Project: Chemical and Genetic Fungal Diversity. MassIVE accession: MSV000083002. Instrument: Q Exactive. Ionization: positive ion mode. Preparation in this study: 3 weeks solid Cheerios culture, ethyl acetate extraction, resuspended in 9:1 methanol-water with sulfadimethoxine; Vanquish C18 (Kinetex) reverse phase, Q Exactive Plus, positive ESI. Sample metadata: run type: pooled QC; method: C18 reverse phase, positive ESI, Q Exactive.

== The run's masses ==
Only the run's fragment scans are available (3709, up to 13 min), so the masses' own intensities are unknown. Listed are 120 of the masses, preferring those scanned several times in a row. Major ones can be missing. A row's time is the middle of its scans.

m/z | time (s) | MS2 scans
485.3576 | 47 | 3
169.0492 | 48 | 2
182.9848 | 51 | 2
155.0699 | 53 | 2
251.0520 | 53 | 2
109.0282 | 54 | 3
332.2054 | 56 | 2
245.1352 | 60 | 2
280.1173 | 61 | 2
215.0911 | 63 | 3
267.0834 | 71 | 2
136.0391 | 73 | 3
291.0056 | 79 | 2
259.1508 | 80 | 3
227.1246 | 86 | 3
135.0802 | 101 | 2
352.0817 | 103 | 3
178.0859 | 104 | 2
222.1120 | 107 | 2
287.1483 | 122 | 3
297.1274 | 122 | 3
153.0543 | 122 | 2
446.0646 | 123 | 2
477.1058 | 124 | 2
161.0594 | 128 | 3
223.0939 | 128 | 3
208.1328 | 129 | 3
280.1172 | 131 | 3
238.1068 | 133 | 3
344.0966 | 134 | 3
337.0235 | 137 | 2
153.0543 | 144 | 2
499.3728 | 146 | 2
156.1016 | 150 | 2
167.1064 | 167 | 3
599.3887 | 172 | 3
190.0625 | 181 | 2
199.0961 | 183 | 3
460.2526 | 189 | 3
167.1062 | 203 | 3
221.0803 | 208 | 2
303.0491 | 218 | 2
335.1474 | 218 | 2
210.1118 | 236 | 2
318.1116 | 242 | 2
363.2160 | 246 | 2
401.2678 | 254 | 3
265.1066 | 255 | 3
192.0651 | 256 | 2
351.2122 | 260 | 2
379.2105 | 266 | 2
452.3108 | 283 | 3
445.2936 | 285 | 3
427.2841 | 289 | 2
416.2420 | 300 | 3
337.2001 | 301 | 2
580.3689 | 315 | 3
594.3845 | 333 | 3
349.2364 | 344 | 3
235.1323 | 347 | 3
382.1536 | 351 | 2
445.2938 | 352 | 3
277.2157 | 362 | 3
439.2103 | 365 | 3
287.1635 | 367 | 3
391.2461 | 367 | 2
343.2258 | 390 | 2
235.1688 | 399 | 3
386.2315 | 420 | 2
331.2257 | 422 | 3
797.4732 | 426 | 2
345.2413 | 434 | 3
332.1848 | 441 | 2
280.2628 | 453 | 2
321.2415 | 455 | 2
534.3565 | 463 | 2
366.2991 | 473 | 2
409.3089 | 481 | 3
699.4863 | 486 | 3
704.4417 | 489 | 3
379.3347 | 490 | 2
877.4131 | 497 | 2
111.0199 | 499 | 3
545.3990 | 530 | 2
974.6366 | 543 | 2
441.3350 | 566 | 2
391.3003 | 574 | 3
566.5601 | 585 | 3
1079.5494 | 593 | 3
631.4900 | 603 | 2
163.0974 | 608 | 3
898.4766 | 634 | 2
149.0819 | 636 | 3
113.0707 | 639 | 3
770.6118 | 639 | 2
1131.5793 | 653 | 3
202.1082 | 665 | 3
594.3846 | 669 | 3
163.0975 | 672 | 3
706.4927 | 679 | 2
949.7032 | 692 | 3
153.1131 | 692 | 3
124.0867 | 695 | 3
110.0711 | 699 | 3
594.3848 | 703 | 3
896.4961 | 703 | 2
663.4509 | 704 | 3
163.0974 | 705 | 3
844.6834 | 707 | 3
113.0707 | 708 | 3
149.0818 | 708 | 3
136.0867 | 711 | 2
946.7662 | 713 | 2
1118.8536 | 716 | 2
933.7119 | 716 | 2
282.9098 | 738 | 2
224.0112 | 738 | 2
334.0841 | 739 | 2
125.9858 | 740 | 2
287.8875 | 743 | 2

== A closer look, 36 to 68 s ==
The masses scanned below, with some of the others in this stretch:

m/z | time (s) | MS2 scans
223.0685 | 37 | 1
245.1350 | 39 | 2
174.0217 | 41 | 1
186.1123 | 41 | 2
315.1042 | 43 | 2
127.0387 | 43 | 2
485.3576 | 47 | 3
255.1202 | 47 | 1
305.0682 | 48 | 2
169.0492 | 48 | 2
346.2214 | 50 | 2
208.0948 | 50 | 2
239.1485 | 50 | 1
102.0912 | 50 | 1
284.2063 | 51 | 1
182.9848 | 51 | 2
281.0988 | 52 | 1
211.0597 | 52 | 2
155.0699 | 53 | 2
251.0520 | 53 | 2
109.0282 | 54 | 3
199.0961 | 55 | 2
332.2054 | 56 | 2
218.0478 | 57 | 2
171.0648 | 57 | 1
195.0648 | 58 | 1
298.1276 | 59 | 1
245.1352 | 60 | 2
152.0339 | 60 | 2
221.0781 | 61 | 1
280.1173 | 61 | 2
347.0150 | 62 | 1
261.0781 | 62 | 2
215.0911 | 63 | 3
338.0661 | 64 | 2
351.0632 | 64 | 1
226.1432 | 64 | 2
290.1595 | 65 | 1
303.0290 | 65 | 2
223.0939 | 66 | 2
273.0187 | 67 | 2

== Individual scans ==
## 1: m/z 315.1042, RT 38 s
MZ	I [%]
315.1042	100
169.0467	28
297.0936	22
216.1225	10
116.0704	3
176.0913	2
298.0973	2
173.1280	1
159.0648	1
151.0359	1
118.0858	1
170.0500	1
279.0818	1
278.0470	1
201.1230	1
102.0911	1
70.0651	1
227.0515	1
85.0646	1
Peaks explained: 297.0936 C12H18NaO7+, 169.0467 C6H10NaO4+, 159.0648 C7H11O4+, 151.0359 C6H8NaO3+. The ion is C12H20NaO8+. (p = 0.96)

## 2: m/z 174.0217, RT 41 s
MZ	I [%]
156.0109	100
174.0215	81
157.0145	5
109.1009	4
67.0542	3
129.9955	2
The ion is C6H8NO3S+. (p = 0.95)

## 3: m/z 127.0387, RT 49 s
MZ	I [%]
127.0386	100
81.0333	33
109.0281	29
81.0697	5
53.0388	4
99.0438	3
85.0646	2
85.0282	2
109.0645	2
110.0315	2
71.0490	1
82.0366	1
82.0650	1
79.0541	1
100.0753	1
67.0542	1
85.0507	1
Assigned product ions: 109.0281 C6H5O2+, 99.0438 C5H7O2+, 85.0282 C4H5O2+, 81.0333 C5H5O+, 71.0490 C4H7O+, 53.0388 C4H5+. The ion is C6H7O3+. (p = 1.00)

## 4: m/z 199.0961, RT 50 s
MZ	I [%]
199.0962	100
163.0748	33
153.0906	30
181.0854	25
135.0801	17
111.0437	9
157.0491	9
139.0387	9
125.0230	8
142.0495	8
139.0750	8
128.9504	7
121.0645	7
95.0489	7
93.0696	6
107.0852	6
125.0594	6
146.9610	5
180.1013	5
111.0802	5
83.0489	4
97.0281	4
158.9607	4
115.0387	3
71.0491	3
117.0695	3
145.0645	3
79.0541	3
Assigned product ions: 163.0748 C10H11O2+, 153.0906 C9H13O2+. The ion is C10H15O4+. Possibly formed in the source. (p = 1.00)

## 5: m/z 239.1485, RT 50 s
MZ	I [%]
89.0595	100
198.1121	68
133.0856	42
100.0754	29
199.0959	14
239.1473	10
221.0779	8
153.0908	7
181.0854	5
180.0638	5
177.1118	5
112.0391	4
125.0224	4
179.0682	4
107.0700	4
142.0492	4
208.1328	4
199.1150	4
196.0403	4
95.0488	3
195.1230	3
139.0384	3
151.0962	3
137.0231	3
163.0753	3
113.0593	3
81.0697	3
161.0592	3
The ion is C10H23O6+. Possibly formed in the source. (p = 0.97)

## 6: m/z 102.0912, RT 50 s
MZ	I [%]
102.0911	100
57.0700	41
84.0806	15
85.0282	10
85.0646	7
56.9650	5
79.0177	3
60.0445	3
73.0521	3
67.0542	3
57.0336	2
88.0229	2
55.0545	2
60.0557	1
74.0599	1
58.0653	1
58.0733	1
The ion is C5H12NO+. (p = 1.00)

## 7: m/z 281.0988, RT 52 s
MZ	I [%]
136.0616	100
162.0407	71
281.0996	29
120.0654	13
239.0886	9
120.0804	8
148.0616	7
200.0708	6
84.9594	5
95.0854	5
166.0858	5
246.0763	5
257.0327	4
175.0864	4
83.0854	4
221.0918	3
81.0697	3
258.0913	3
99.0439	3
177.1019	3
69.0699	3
Fragment formulas: 239.0886 C8H11N6O3+, 162.0407 C6H4N5O+, 148.0616 C6H6N5+, 136.0616 C5H6N5+, 120.0654 C4H10NO3+, 83.0854 C6H11+. Likely formula C10H12N6O4 ([M+H]+, ion C10H13N6O4+). (p = 0.96).
Possible structures for C10H12N6O4 [M+H]+ (probability): 0.47 3-hydroxy-2-(7H-purin-6-ylcarbamoylamino)butanoic acid, CC(O)C(NC(=O)Nc1ncnc2nc[nH]c12)C(=O)O; 0.53 not listed

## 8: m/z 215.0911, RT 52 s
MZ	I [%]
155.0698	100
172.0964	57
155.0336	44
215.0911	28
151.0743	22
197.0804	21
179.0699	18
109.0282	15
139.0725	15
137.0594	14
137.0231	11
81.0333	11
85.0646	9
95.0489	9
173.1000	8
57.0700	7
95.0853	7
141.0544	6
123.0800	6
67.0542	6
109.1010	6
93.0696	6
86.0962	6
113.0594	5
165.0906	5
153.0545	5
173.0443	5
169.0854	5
Likely formula C10H14O5 ([M+H]+, ion C10H15O5+). (p = 0.92)

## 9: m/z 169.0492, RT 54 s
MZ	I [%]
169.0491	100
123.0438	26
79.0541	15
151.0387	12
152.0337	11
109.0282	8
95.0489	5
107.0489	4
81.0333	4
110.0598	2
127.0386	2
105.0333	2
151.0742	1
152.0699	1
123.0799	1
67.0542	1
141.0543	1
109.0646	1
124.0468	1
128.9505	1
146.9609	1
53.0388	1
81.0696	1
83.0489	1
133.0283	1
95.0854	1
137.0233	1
Fragments: 151.0387 C8H7O3+, 123.0438 C7H7O2+, 79.0541 C6H7+. The ion is C8H9O4+. (p = 1.00)

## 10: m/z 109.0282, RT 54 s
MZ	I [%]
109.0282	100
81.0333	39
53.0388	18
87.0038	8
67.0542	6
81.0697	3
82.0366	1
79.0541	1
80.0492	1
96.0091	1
Assigned product ions: 81.0333 C5H5O+, 53.0388 C4H5+. The ion is C6H5O2+. (p = 1.00).
Possible structures (probability): 0.27 1,4-benzoquinone, O=C1C=CC(=O)C=C1 as [M+H]+; 0.10 5-Hydroxymethyl-2-furancarboxaldehyde, O=Cc1ccc(CO)o1 as [M+H-H2O]+; 0.06 1,2-Benzoquinone, O=C1C=CC=CC1=O as [M+H]+; 0.57 not listed

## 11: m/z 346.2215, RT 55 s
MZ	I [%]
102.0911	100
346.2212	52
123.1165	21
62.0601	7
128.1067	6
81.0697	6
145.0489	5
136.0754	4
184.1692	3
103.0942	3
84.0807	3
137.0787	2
Assigned product ions: 128.1067 C7H14NO+, 123.1165 C9H15+, 102.0911 C5H12NO+, 62.0601 C2H8NO+. Likely formula C17H31NO6 ([M+H]+, ion C17H32NO6+). (p = 0.99).
Possible structures for C17H31NO6 [M+H]+ (probability): 0.16 CC1(C)CC(OC(=O)CCC(=O)OCCO)CC(C)(C)N1CCO (in silico); 0.05 CC1(C)CC(OCCOC(=O)CCC(=O)O)CC(C)(C)N1CCO (in silico); 0.79 not listed

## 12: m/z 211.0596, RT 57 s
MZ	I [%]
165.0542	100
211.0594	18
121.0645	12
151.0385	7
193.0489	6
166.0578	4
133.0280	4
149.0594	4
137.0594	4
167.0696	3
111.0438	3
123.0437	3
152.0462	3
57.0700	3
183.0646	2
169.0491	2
Assigned product ions: 165.0542 C9H9O3+, 151.0385 C8H7O3+, 137.0594 C8H9O2+, 123.0437 C7H7O2+. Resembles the [M+H]+ spectrum of methyl 4,6-dihydroxy-2,3-dimethylbenzoate (COC(=O)c1c(O)cc(O)c(C)c1C, m/z 197.0808); the precursor differs by +O -H2. That gives C10H10O5 ([M+H]+). Treat the relationship as a lead only.

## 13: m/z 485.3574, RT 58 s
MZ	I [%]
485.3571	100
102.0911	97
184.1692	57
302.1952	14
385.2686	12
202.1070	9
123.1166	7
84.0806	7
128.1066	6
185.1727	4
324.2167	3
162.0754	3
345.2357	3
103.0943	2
Assigned ions: 385.2686 C20H37N2O5+, 302.1952 C15H28NO5+, 184.1692 C11H22NO+, 102.0911 C5H12NO+. Likely formula C26H48N2O6 ([M+H]+, ion C26H49N2O6+). (p = 0.98). Likely class: Piperidines.
Possible structures for C26H48N2O6 [M+H]+ (probability): 0.49 CC1(C)CC(OC(=O)CCC(=O)OC2CC(C)(C)N(CCO)C(C)(C)C2)CC(C)(C)N1CCO; 0.05 CCON1C(C)(C)CC(OC(=O)CCC(=O)OC2CC(C)(C)N(OCC)C(C)(C)C2)CC1(C)C; 0.46 not listed

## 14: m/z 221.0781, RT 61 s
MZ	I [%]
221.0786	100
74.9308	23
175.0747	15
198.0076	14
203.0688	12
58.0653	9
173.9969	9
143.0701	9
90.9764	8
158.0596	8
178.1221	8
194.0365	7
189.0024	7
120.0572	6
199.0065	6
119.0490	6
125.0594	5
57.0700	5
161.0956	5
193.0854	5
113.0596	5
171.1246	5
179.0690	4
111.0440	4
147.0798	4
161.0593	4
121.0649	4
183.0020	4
Precursor loses H2O to 203.0688. The ion is C10H14NaO4+. This ion alone may not settle the call.

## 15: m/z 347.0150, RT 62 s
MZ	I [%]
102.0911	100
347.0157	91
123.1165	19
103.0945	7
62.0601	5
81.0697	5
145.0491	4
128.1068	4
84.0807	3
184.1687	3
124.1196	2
By mass alone: 123.1165 C9H15+, 102.0911 C5H12NO+, 81.0697 C6H9+, 62.0601 C2H8NO+.

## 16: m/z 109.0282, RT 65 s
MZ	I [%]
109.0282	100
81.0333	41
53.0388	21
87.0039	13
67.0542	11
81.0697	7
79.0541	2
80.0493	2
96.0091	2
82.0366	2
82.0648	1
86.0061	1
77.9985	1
Precursor loses CO to 81.0333. Assigned ions: 81.0333 C5H5O+, 53.0388 C4H5+. [M+H-H2O]+ of C6H6O3; a weak lead is 5-Hydroxymethyl-2-furancarboxaldehyde, O=Cc1ccc(CO)o1 or something close to it. (p = 0.55).
Possible structures (probability): 0.27 5-Hydroxymethyl-2-furancarboxaldehyde, O=Cc1ccc(CO)o1 as [M+H-H2O]+; 0.04 1,4-benzoquinone, O=C1C=CC(=O)C=C1 as [M+H]+; 0.69 not listed

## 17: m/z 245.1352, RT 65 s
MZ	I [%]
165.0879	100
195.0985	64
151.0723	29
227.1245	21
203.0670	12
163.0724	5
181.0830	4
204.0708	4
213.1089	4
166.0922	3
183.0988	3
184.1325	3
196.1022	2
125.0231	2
Precursor loses H2O to 227.1245. Peaks explained: 227.1245 C8H15N6O2+, 195.0985 C7H11N6O+, 181.0830 C6H9N6O+, 165.0879 C6H9N6+, 163.0724 C6H7N6+. Best ion formula, uncertain: C8H17N6O3+. (p = 0.70)

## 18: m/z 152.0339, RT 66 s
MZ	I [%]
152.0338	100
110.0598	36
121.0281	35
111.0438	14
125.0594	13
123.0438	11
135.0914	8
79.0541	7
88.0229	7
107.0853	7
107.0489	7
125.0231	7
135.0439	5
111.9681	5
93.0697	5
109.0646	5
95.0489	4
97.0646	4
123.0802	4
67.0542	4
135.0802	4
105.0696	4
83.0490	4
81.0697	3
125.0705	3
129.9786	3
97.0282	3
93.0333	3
Precursor loses HCN to 125.0231. By mass alone: 125.0231 C6H5O3+, 97.0282 C5H5O2+, 93.0333 C6H5O+.

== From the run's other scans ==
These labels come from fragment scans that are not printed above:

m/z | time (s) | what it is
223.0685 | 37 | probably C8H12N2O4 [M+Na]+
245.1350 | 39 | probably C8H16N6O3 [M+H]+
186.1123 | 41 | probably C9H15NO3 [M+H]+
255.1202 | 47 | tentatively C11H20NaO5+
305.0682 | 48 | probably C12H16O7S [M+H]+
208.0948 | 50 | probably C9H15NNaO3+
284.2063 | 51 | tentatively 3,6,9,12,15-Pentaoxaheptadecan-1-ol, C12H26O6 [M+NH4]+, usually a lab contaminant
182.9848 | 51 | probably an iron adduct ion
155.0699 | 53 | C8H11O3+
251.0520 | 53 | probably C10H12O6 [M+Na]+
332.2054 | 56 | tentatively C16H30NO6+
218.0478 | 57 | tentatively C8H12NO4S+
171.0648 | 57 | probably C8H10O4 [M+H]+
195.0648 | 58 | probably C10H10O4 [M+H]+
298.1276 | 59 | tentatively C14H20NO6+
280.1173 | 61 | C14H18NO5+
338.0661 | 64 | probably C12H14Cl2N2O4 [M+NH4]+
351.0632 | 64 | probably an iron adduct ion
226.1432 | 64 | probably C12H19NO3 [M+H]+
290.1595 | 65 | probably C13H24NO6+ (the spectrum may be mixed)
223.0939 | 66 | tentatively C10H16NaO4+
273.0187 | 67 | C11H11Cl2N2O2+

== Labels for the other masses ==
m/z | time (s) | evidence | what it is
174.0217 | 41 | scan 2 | C6H8NO3S+
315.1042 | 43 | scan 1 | C12H20NaO8+
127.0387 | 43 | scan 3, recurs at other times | C6H7O3+ (perhaps background, or a peak's tail)
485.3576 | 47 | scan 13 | probably C26H48N2O6 [M+H]+
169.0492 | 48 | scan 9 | C8H9O4+
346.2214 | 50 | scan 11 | probably C17H31NO6 [M+H]+
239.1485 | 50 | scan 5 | C10H23O6+
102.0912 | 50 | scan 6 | C5H12NO+
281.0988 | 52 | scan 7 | probably C10H12N6O4 [M+H]+
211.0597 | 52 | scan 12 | probably C10H10O5 [M+H]+
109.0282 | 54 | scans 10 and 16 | tentatively 5-Hydroxymethyl-2-furancarboxaldehyde or an isomer, C6H6O3 [M+H-H2O]+
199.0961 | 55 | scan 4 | C10H15O4+
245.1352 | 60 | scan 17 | tentatively C8H17N6O3+
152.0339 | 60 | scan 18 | unknown
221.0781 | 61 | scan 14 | probably C10H14NaO4+
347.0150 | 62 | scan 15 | unknown
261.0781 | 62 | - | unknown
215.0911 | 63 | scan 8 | probably C10H14O5 [M+H]+
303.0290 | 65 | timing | probably [M+H-H2O]+ of the molecule that gives 338.0661 (C12H14Cl2N2O4)

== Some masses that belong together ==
- At 64 s, 2 masses probably come from one molecule, C12H14Cl2N2O4: 338.0661 [M+NH4]+ and 303.0290 [M+H-H2O]+.